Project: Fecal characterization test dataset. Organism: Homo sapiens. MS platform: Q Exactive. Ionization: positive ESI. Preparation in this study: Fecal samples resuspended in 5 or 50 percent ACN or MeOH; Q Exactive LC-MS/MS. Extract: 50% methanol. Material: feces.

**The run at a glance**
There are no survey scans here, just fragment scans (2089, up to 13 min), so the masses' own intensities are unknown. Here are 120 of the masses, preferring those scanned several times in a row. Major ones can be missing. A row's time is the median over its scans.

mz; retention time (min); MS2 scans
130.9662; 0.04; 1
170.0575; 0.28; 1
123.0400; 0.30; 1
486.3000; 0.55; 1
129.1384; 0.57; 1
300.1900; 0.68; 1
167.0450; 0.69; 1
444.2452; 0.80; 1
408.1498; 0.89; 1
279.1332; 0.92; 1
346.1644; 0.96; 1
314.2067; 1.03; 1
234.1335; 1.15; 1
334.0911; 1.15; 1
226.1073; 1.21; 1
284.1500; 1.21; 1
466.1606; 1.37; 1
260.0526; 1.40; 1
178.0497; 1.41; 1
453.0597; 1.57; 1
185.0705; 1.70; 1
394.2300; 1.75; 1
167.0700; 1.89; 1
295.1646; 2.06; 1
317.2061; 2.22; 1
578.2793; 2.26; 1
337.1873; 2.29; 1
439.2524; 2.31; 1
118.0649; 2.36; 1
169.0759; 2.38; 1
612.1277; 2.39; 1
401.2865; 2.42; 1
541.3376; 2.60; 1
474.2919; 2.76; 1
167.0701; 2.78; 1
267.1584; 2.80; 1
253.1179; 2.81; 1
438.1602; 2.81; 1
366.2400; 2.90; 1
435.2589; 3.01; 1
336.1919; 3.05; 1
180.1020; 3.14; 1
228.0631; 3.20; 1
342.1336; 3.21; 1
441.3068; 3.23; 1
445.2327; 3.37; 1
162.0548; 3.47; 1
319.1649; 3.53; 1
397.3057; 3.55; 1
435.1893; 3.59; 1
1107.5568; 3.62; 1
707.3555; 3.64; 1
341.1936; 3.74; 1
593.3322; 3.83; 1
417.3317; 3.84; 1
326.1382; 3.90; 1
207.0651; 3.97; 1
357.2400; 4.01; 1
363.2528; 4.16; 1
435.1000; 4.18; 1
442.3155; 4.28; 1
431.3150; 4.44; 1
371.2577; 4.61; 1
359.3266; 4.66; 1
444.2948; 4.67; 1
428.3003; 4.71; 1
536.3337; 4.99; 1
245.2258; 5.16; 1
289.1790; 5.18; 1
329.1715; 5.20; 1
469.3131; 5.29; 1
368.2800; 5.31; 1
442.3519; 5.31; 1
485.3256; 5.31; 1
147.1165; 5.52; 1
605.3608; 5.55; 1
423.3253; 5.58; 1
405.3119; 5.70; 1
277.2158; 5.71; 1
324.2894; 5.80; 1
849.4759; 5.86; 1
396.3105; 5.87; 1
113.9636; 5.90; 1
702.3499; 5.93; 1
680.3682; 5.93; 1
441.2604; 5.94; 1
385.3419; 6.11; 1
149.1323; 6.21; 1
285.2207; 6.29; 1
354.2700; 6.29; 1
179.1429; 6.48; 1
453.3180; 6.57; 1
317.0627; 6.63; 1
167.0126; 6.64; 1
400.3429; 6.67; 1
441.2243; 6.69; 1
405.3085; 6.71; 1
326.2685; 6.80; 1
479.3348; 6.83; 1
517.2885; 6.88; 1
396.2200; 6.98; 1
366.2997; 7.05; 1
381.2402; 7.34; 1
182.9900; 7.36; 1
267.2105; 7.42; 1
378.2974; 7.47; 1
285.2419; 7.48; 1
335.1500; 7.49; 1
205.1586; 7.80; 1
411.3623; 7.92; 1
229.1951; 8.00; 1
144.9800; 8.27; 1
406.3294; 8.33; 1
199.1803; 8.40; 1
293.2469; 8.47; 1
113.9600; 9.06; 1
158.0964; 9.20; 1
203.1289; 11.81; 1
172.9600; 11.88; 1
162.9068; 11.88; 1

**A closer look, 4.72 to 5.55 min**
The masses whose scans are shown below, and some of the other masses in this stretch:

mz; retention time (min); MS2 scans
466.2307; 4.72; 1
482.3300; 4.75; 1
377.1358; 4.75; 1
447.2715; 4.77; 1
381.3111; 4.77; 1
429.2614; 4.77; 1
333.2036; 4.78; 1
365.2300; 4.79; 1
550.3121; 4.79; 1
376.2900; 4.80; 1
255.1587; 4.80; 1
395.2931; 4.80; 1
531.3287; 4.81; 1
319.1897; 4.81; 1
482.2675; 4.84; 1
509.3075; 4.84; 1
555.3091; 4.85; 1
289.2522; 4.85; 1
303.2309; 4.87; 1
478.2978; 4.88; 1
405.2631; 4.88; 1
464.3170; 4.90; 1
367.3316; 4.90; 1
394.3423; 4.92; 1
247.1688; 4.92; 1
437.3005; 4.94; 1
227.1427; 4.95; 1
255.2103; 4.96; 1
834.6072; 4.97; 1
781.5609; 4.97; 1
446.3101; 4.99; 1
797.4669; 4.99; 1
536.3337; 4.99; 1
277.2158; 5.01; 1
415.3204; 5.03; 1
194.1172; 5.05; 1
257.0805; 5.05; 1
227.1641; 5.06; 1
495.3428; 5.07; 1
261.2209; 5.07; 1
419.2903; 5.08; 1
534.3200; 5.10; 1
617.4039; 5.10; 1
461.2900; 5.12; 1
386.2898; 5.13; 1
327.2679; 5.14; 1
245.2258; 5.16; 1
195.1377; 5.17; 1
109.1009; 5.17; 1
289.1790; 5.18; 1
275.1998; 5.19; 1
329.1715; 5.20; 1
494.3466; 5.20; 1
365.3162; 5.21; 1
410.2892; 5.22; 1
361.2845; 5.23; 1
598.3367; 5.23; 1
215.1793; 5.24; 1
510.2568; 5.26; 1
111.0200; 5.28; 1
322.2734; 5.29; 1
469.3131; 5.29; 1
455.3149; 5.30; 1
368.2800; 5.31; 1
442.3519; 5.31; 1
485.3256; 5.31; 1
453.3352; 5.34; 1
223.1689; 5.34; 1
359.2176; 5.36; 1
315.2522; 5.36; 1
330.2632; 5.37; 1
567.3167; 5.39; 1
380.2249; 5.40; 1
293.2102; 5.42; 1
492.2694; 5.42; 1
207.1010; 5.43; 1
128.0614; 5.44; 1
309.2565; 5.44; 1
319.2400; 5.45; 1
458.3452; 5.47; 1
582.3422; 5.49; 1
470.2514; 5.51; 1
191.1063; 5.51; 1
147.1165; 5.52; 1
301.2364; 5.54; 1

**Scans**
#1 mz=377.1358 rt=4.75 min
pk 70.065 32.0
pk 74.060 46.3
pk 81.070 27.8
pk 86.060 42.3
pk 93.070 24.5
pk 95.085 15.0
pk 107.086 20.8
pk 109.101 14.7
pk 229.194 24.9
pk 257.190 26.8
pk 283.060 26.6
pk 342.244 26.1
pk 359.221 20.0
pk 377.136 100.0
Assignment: Small ions: 109.101 C8H13+, 107.086 C8H11+, 95.085 C7H11+, 93.070 C7H9+, 86.060 C4H8NO+, 81.070 C6H9+, 74.060 C3H8NO+, 70.065 C4H8N+.

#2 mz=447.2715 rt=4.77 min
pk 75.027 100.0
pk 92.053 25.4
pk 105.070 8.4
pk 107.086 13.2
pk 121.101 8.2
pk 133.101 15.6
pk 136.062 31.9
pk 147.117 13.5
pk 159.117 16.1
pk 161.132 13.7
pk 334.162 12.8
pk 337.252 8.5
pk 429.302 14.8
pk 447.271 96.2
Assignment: Small ions: 161.132 C12H17+, 159.117 C12H15+, 147.117 C11H15+, 136.062 C5H6N5+, 133.101 C10H13+, 121.101 C9H13+, 107.086 C8H11+, 105.070 C8H9+.

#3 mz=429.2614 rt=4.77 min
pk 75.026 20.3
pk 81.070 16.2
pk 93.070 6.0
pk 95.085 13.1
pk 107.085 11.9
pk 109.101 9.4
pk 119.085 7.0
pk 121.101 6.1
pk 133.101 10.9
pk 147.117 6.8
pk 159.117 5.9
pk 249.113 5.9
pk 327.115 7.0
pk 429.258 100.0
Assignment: Small ions: 159.117 C12H15+, 147.117 C11H15+, 133.101 C10H13+, 121.101 C9H13+, 119.085 C9H11+, 109.101 C8H13+, 107.085 C8H11+, 95.085 C7H11+, 93.070 C7H9+, 81.070 C6H9+. Ranked ion formulas (unconfirmed): C30H37S+, score 0.15.

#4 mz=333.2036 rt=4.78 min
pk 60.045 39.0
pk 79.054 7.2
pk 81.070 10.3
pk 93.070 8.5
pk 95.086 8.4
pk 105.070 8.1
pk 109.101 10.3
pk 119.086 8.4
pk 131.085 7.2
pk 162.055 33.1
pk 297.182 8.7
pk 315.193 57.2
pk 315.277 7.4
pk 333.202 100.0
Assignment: Ion formula probably C18H30NaO4+. Confidence 0.55.
Fragment ions:
  79.054 = C6H7+
  81.070 = C6H9+
  93.070 = C7H9+
  95.086 = C7H11+
  105.070 = C8H9+
  109.101 = C8H13+
  119.086 = C9H11+
  131.085 = C10H11+
  315.193 = C18H28NaO3+ (loss of H2O)
  333.202 = precursor

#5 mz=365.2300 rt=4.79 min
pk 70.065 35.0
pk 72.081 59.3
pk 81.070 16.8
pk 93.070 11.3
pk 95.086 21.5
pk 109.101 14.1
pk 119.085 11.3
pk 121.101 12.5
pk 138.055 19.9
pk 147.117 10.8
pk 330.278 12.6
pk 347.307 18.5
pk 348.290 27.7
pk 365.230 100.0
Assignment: Small ions: 147.117 C11H15+, 138.055 C7H8NO2+, 121.101 C9H13+, 119.085 C9H11+, 109.101 C8H13+, 95.086 C7H11+, 93.070 C7H9+, 81.070 C6H9+, 72.081 C4H10N+, 70.065 C4H8N+.

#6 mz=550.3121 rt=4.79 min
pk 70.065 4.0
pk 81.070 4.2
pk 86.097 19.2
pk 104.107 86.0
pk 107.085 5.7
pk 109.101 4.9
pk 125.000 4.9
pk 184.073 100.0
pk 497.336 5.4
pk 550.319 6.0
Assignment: Ion formula C26H49NO9P+; adduct and structure open. Confidence 0.93.
Fragment ions:
  70.065 = C4H8N+
  81.070 = C6H9+
  86.097 = C5H12N+
  104.107 = C5H14NO+
  107.085 = C8H11+
  109.101 = C8H13+
  125.000 = C2H6O4P+
  184.073 = C5H15NO4P+
  550.319 = precursor

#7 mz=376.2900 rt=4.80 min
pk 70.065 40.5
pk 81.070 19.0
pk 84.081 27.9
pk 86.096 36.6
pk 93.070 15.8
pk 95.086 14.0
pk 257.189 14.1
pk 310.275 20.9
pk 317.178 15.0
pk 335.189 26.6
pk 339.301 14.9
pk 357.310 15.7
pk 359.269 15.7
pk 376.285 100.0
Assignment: Small ions: 95.086 C7H11+, 93.070 C7H9+, 86.096 C5H12N+, 84.081 C5H10N+, 81.070 C6H9+, 70.065 C4H8N+.

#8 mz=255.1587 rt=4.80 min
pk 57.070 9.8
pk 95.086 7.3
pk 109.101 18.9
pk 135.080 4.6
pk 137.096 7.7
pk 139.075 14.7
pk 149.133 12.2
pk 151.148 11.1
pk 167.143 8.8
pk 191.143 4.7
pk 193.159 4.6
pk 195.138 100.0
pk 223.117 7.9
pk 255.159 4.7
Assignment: Ion C14H23O4+, likely [M+H]+ of C14H22O4; structure open. Confidence 0.90.
Fragment ions:
  57.070 = C4H9+
  95.086 = C7H11+
  109.101 = C8H13+
  135.080 = C9H11O+
  137.096 = C9H13O+
  139.075 = C8H11O2+
  149.133 = C11H17+
  151.148 = C11H19+
  167.143 = C11H19O+ (loss of C3H4O3)
  191.143 = C13H19O+ (loss of CH2O2 + H2O)
  193.159 = C13H21O+ (loss of CH2O3)
  195.138 = C12H19O2+ (loss of C2H4O2)
  255.159 = precursor

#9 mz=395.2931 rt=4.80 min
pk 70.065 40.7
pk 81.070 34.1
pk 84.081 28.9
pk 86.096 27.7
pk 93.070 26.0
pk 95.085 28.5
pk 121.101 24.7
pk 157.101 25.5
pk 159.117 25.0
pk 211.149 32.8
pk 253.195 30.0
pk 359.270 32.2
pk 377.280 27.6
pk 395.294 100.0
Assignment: Small ions: 159.117 C12H15+, 157.101 C12H13+, 121.101 C9H13+, 95.085 C7H11+, 93.070 C7H9+, 86.096 C5H12N+, 84.081 C5H10N+, 81.070 C6H9+, 70.065 C4H8N+.

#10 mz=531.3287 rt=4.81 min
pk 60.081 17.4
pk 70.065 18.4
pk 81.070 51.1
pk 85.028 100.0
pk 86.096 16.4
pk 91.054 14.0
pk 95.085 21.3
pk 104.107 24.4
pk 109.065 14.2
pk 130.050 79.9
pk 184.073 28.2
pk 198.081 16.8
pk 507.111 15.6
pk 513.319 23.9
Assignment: Precursor loses H2O to 513.319. Small ions: 130.050 C5H8NO3+, 109.065 C7H9O+, 104.107 C5H14NO+, 95.085 C7H11+, 91.054 C7H7+, 86.096 C5H12N+, 85.028 C4H5O2+, 81.070 C6H9+, 70.065 C4H8N+, 60.081 C3H10N+.

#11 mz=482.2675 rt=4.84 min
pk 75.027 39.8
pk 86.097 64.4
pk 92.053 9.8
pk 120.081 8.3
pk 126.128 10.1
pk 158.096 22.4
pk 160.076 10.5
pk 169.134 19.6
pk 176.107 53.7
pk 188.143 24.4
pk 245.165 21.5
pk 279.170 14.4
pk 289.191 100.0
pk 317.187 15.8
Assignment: Ranked ion formulas (unconfirmed): C24H40N3O5S+, score 0.55. If right, neutral C24H39N3O5S, [M+H]+. Assuming C24H40N3O5S+: assigned product ions: 317.187 C18H25N2O3+, 289.191 C17H25N2O2+, 279.170 C15H23N2O3+, 245.165 C15H21N2O+, 188.143 C13H18N+, 176.107 C11H14NO+, 169.134 C9H17N2O+, 160.076 C10H10NO+, 158.096 C11H12N+, 126.128 C8H16N+, 120.081 C8H10N+, 92.053 C3H10NS+, 86.097 C5H12N+, 75.027 C3H7S+.

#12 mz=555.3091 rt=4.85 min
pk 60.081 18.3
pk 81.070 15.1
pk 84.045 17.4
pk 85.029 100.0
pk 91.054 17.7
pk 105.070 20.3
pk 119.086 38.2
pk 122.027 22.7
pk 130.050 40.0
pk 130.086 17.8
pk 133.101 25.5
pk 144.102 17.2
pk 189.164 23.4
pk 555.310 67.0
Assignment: Ranked ion formulas (unconfirmed): C28H47N2O7S+, score 0.61. Assuming C28H47N2O7S+: peaks explained: 189.164 C14H21+, 144.102 C7H14NO2+, 133.101 C10H13+, 130.086 C6H12NO2+, 130.050 C5H8NO3+, 122.027 C3H8NO2S+, 119.086 C9H11+, 105.070 C8H9+, 91.054 C7H7+, 85.029 C4H5O2+, 84.045 C4H6NO+, 81.070 C6H9+, 60.081 C3H10N+.

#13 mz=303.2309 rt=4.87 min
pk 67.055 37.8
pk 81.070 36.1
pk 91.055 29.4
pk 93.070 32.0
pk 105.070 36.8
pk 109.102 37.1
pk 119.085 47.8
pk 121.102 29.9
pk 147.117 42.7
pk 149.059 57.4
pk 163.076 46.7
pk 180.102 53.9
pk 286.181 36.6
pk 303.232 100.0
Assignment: Ion formula C20H31O2+; adduct and structure open. Confidence 1.00.
Fragment ions:
  67.055 = C5H7+
  81.070 = C6H9+
  91.055 = C7H7+
  93.070 = C7H9+
  105.070 = C8H9+
  109.102 = C8H13+
  119.085 = C9H11+
  121.102 = C9H13+
  147.117 = C11H15+
  149.059 = C9H9O2+
  163.076 = C10H11O2+
  303.232 = precursor

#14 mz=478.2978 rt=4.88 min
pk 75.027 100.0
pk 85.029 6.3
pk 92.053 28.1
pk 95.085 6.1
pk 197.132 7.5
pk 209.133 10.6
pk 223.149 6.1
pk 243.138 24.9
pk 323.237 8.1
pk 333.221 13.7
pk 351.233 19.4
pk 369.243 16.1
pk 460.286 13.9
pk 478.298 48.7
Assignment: Ion C27H44NO4S+, likely [M+H]+ of C27H43NO4S; structure open. Confidence 0.92.
Structure candidates for C27H43NO4S [M+H]+, most likely first:
  0.14 CSCCNC(=O)CCC(C)C1CCC2C3C(=O)CC4CC(O)CCC4(C)C3CC(=O)C12C (in silico)
  0.86 other
Fragment ions:
  75.027 = C3H7S+
  85.029 = C4H5O2+
  92.053 = C3H10NS+
  95.085 = C7H11+
  197.132 = C15H17+
  209.133 = C16H17+
  223.149 = C17H19+
  243.138 = C16H19O2+
  323.237 = C23H31O+
  333.221 = C24H29O+
  351.233 = C24H31O2+
  369.243 = C24H33O3+
  478.298 = precursor

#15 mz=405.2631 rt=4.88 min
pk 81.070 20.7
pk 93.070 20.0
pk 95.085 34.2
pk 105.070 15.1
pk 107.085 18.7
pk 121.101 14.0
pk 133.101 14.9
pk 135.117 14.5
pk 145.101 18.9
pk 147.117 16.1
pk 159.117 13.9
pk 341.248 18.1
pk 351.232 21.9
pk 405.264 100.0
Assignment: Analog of 3a,7k-chenodeoxy-cholic-acid (CC(CCC(=O)O)C1CCC2C3C(=O)CC4CC(O)CCC4(C)C3CCC12C); mass difference +13.9793, +O -H2. So [M+H]+ of C24H36O5. The scaffold is a hypothesis.
Fragment ions:
  81.070 = C6H9+
  93.070 = C7H9+
  95.085 = C7H11+
  105.070 = C8H9+
  107.085 = C8H11+
  121.101 = C9H13+
  133.101 = C10H13+
  135.117 = C10H15+
  145.101 = C11H13+
  147.117 = C11H15+
  159.117 = C12H15+
  351.232 = C24H31O2+ (loss of 3 H2O)
  405.264 = precursor

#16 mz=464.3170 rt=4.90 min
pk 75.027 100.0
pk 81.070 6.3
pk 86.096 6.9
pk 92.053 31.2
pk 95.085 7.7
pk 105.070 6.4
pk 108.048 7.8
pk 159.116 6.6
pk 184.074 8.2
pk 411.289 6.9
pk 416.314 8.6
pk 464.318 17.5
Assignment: Ion formula probably C27H46NO3S+. Another ion of the same compound would help confirm this. Confidence 0.56.
Fragment ions:
  75.027 = C3H7S+
  81.070 = C6H9+
  86.096 = C5H12N+
  92.053 = C3H10NS+
  95.085 = C7H11+
  105.070 = C8H9+
  108.048 = C3H10NOS+
  159.116 = C12H15+
  464.318 = precursor

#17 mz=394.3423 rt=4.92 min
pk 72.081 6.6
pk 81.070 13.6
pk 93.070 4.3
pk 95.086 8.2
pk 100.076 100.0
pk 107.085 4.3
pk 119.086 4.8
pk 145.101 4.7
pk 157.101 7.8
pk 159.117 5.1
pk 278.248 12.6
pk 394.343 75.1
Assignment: Ion C23H44N3O2+, likely [M+H]+ of C23H43N3O2; structure open. Confidence 0.78.
Structure candidates for C23H43N3O2 [M+H]+, most likely first:
  0.14 CCCCCC=CCC=CCCCC(=O)NCCCCNCCCNC(C)=O (in silico)
  0.86 other
Fragment ions:
  72.081 = C4H10N+
  81.070 = C6H9+
  93.070 = C7H9+
  95.086 = C7H11+
  100.076 = C5H10NO+
  107.085 = C8H11+
  119.086 = C9H11+
  145.101 = C11H13+
  157.101 = C12H13+
  159.117 = C12H15+
  278.248 = C18H32NO+
  394.343 = precursor

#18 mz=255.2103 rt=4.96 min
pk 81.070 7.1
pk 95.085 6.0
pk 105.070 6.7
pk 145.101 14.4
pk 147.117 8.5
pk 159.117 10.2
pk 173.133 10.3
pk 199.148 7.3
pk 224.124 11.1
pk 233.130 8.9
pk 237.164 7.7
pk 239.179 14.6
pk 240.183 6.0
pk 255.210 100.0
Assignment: Ion formula C19H27+; adduct and structure open. Confidence 0.96.
Structure candidates, most likely first:
  0.17 Androsterone, CC12CCC3C(CCC4CC(O)CCC43C)C1CCC2=O as [M+H-2H2O]+
  0.16 CC12CCCC1C1=CC=C3C=CCCC3(C)C1CC2 as [M+H]+
  0.67 other
Fragment ions:
  81.070 = C6H9+
  95.085 = C7H11+
  105.070 = C8H9+
  145.101 = C11H13+
  147.117 = C11H15+
  159.117 = C12H15+ (loss of C7H12)
  173.133 = C13H17+ (loss of C6H10)
  199.148 = C15H19+ (loss of C4H8)
  239.179 = C18H23+ (loss of CH4)
  255.210 = precursor

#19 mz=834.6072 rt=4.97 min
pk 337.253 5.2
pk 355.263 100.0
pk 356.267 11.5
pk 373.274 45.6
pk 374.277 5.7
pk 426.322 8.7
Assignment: Ion formula C48H84NO10+; adduct and structure open. Confidence 0.95.
Fragment ions:
  337.253 = C24H33O+
  355.263 = C24H35O2+
  373.274 = C24H37O3+
  426.322 = C24H44NO5+

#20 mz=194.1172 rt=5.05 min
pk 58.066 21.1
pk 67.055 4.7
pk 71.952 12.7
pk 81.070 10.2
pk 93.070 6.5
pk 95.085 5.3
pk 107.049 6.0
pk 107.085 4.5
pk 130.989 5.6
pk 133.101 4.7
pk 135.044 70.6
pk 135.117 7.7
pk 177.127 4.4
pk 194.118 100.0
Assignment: Ion formula C11H16NO2+; adduct and structure open. Confidence 1.00.
Fragment ions:
  58.066 = C3H8N+
  67.055 = C5H7+
  81.070 = C6H9+
  93.070 = C7H9+
  95.085 = C7H11+ (loss of C4H5NO2)
  107.049 = C7H7O+ (loss of C4H9NO)
  107.085 = C8H11+ (loss of C3H5NO2)
  133.101 = C10H13+ (loss of CH3NO2)
  135.044 = C8H7O2+ (loss of C3H9N)
  135.117 = C10H15+ (loss of CHNO2)
  194.118 = precursor

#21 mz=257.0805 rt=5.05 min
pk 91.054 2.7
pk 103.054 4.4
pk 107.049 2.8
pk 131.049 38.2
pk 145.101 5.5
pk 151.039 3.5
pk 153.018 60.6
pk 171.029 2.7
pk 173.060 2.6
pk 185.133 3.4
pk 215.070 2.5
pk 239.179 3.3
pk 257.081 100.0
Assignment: [M+H]+, C15H12O4, O=C1CC(c2ccccc2)Oc2cc(O)cc(O)c21, Pinocembrin [level 2] No standard was run, so an isomer is possible.
Fragment ions:
  103.054 = C8H7+
  107.049 = C7H7O+
  131.049 = C9H7O+
  151.039 = C8H7O3+
  153.018 = C7H5O4+
  173.060 = C11H9O2+ (loss of C4H4O2)
  215.070 = C13H11O3+ (loss of C2H2O)
  257.081 = precursor

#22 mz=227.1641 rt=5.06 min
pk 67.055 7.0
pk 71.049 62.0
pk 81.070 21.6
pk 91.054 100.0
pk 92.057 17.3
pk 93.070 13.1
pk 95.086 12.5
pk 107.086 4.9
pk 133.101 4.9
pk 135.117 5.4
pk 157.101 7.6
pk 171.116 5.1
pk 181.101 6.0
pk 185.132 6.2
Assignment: Ion C13H23O3+, likely [M+H]+ of C13H22O3; structure open. Confidence 0.92.
Fragment ions:
  67.055 = C5H7+
  71.049 = C4H7O+
  81.070 = C6H9+
  91.054 = C7H7+
  93.070 = C7H9+
  95.086 = C7H11+
  107.086 = C8H11+
  133.101 = C10H13+
  135.117 = C10H15+ (loss of C3H8O3)
  157.101 = C12H13+

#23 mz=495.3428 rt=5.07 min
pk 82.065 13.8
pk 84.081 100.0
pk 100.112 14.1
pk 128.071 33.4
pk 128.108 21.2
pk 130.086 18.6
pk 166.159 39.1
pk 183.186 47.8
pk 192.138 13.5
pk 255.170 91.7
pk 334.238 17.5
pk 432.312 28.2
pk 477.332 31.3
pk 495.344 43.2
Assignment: Ion formula C27H47N2O6+; adduct and structure open. Confidence 0.93.
Fragment ions:
  82.065 = C5H8N+
  84.081 = C5H10N+
  100.112 = C6H14N+
  128.071 = C6H10NO2+
  128.108 = C7H14NO+
  130.086 = C6H12NO2+
  166.159 = C11H20N+
  183.186 = C11H23N2+
  192.138 = C12H18NO+
  255.170 = C13H23N2O3+
  334.238 = C20H32NO3+
  432.312 = C26H42NO4+ (loss of CH5NO2)
  477.332 = C27H45N2O5+ (loss of H2O)
  495.344 = precursor

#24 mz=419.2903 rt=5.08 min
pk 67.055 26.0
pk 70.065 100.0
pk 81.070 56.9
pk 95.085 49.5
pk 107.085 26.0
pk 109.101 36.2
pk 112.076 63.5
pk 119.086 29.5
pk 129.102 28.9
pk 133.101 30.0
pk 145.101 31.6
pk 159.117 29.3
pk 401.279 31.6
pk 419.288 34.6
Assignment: Level 4: C24H39N2O4+.
Fragment ions:
  67.055 = C5H7+
  70.065 = C4H8N+
  81.070 = C6H9+
  95.085 = C7H11+
  107.085 = C8H11+
  109.101 = C8H13+
  112.076 = C6H10NO+
  119.086 = C9H11+
  129.102 = C6H13N2O+
  133.101 = C10H13+
  145.101 = C11H13+
  159.117 = C12H15+
  401.279 = C24H37N2O3+ (loss of H2O)
  419.288 = precursor

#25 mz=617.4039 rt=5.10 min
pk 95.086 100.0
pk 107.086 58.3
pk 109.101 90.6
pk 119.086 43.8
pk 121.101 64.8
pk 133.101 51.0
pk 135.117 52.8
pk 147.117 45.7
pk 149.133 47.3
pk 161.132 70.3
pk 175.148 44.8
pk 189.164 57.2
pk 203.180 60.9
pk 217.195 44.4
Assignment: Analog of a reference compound (CC(=O)OCC1(C)C(OC(C)=O)CCC2(C)CC3CCC4C(=CC(=O)C5C(C)(C)C(OC(C)=O)CCC45C)CC3(C)CC21); mass difference +18.0106, +H2O. That gives C36H57O8+. Suggests water added: a hydrated form, or a less dehydrated ion of the same compound.
Fragment ions:
  95.086 = C7H11+
  107.086 = C8H11+
  109.101 = C8H13+
  119.086 = C9H11+
  121.101 = C9H13+
  133.101 = C10H13+
  135.117 = C10H15+
  147.117 = C11H15+
  149.133 = C11H17+
  161.132 = C12H17+
  175.148 = C13H19+
  189.164 = C14H21+
  203.180 = C15H23+
  217.195 = C16H25+

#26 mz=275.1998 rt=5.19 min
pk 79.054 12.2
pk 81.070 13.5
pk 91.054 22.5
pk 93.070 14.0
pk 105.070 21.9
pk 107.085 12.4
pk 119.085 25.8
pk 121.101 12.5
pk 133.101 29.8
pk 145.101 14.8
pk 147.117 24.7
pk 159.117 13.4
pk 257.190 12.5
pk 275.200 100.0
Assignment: Ion formula C18H27O2+; adduct and structure open. Confidence 1.00.
Fragment ions:
  79.054 = C6H7+
  81.070 = C6H9+
  91.054 = C7H7+
  93.070 = C7H9+
  105.070 = C8H9+
  107.085 = C8H11+
  119.085 = C9H11+
  121.101 = C9H13+
  133.101 = C10H13+
  145.101 = C11H13+
  147.117 = C11H15+
  159.117 = C12H15+
  257.190 = C18H25O+ (loss of H2O)
  275.200 = precursor

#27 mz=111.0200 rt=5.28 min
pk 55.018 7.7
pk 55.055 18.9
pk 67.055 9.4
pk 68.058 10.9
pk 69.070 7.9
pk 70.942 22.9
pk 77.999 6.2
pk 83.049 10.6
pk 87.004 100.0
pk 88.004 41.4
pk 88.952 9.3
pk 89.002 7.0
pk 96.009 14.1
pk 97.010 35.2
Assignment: Small ions: 55.018 C3H3O+.

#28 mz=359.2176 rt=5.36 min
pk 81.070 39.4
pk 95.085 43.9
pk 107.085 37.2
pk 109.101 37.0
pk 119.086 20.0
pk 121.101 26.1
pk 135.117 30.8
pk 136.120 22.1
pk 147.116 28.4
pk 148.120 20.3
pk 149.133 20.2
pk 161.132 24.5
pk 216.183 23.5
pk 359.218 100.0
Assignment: Small ions: 161.132 C12H17+, 149.133 C11H17+, 147.116 C11H15+, 135.117 C10H15+, 121.101 C9H13+, 119.086 C9H11+, 109.101 C8H13+, 107.085 C8H11+, 95.085 C7H11+, 81.070 C6H9+. Ranked ion formulas (unconfirmed): C17H31N2O6+, score 0.10.

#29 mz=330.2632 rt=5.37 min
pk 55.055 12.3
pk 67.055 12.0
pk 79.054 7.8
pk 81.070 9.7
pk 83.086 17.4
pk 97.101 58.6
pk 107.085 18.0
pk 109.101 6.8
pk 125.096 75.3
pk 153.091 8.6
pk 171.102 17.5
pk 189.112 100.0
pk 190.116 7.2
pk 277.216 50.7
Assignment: Ion formula C18H36NO4+; adduct and structure open. Confidence 1.00.
Fragment ions:
  55.055 = C4H7+
  67.055 = C5H7+
  79.054 = C6H7+
  81.070 = C6H9+
  83.086 = C6H11+
  97.101 = C7H13+
  107.085 = C8H11+
  109.101 = C8H13+
  125.096 = C8H13O+
  153.091 = C9H13O2+
  171.102 = C9H15O3+
  189.112 = C9H17O4+
  277.216 = C18H29O2+ (loss of 2 H2O + NH3)

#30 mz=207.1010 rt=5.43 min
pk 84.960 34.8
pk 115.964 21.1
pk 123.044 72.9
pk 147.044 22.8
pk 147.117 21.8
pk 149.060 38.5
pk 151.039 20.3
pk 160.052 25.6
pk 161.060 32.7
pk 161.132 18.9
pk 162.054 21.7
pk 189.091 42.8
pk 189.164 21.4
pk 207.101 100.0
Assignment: Ion formula C12H15O3+; adduct and structure open. Confidence 1.00.
Fragment ions:
  123.044 = C7H7O2+ (loss of C5H8O)
  147.044 = C9H7O2+ (loss of C3H8O)
  149.060 = C9H9O2+ (loss of C3H6O)
  151.039 = C8H7O3+ (loss of C4H8)
  160.052 = C10H8O2+•
  161.060 = C10H9O2+ (loss of C2H6O)
  189.091 = C12H13O2+ (loss of H2O)
  207.101 = precursor

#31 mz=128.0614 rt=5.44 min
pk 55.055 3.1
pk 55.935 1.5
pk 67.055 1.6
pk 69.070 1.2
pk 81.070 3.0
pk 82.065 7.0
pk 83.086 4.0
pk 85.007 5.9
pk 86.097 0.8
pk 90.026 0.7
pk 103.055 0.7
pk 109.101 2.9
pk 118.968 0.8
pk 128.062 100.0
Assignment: Small ions: 67.055 C5H7+.

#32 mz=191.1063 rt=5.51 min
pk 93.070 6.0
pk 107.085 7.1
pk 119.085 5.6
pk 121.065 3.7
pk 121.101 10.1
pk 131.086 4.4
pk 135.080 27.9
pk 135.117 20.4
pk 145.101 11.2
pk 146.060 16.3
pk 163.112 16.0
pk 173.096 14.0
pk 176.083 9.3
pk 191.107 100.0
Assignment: Ion formula C12H15O2+; adduct and structure open. Confidence 1.00.
Fragment ions:
  93.070 = C7H9+ (loss of C5H6O2)
  107.085 = C8H11+ (loss of C4H4O2)
  119.085 = C9H11+ (loss of C3H4O2)
  121.065 = C8H9O+ (loss of C4H6O)
  121.101 = C9H13+ (loss of C3H2O2)
  131.086 = C10H11+ (loss of C2H4O2)
  135.080 = C9H11O+ (loss of C3H4O)
  135.117 = C10H15+ (loss of C2O2)
  145.101 = C11H13+ (loss of CH2O2)
  163.112 = C11H15O+ (loss of CO)
  173.096 = C12H13O+ (loss of H2O)
  176.083 = C11H12O2+•
  191.107 = precursor

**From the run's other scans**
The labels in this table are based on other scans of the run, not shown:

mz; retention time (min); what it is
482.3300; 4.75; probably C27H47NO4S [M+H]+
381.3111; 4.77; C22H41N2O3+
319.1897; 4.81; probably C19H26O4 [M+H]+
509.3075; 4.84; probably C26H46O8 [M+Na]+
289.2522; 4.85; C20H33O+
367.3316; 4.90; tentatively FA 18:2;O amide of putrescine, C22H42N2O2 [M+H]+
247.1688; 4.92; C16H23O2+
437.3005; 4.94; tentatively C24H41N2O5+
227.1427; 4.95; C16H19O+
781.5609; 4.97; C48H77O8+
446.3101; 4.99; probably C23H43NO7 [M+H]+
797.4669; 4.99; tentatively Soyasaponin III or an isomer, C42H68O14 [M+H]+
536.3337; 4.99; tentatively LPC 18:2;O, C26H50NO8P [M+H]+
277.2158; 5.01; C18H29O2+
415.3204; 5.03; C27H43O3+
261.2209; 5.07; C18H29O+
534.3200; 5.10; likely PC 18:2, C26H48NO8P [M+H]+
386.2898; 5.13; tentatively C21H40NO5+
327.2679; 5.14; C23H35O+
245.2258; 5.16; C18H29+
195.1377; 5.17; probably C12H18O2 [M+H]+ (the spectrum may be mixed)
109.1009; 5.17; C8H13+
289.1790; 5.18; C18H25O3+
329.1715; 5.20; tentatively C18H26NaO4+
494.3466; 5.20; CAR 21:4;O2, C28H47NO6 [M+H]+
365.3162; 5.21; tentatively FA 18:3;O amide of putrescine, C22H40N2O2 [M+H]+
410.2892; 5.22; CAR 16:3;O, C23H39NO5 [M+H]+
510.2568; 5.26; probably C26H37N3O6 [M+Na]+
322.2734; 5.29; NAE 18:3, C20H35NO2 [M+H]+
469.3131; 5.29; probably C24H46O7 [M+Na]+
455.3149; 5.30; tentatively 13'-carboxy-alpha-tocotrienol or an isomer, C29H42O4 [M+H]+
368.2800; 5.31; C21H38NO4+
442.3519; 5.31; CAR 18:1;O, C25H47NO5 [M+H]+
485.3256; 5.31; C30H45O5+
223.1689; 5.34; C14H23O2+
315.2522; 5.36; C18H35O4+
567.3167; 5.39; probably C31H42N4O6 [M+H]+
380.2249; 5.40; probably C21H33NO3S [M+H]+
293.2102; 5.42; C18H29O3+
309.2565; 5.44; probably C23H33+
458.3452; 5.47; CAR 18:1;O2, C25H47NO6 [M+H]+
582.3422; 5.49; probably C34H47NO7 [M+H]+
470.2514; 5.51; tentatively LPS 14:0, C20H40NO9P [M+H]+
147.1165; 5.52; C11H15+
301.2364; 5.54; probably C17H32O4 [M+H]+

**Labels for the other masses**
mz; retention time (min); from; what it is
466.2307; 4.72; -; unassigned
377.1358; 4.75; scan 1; unassigned
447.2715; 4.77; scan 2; unassigned
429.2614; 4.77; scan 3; unassigned
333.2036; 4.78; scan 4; tentatively C18H30NaO4+
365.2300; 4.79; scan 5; unassigned
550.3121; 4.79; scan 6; C26H49NO9P+
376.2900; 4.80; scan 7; unassigned
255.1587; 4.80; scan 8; probably C14H22O4 [M+H]+
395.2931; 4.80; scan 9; unassigned
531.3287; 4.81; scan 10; unassigned
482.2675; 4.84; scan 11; unassigned
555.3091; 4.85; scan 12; unassigned
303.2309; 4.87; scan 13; C20H31O2+
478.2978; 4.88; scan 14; probably C27H43NO4S [M+H]+
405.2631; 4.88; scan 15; probably C24H36O5 [M+H]+
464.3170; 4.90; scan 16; tentatively C27H46NO3S+
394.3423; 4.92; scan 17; probably C23H43N3O2 [M+H]+
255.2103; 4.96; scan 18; C19H27+
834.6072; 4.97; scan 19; C48H84NO10+
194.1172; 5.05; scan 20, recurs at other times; C11H16NO2+ (perhaps background, or a peak's tail)
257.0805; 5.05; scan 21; putatively Pinocembrin, C15H12O4 [M+H]+
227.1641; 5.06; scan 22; probably C13H22O3 [M+H]+
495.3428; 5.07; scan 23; C27H47N2O6+
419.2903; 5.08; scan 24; C24H39N2O4+
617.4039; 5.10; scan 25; C36H57O8+
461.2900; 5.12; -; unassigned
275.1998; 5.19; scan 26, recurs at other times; C18H27O2+ (perhaps background, or a peak's tail)
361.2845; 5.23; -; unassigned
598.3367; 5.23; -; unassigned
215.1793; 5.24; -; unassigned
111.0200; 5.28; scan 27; unassigned
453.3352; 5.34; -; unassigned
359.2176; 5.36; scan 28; unassigned
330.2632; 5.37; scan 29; C18H36NO4+
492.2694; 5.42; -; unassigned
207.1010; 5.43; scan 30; C12H15O3+
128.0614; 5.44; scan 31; unassigned
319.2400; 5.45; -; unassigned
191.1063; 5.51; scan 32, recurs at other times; C12H15O2+ (perhaps background, or a peak's tail)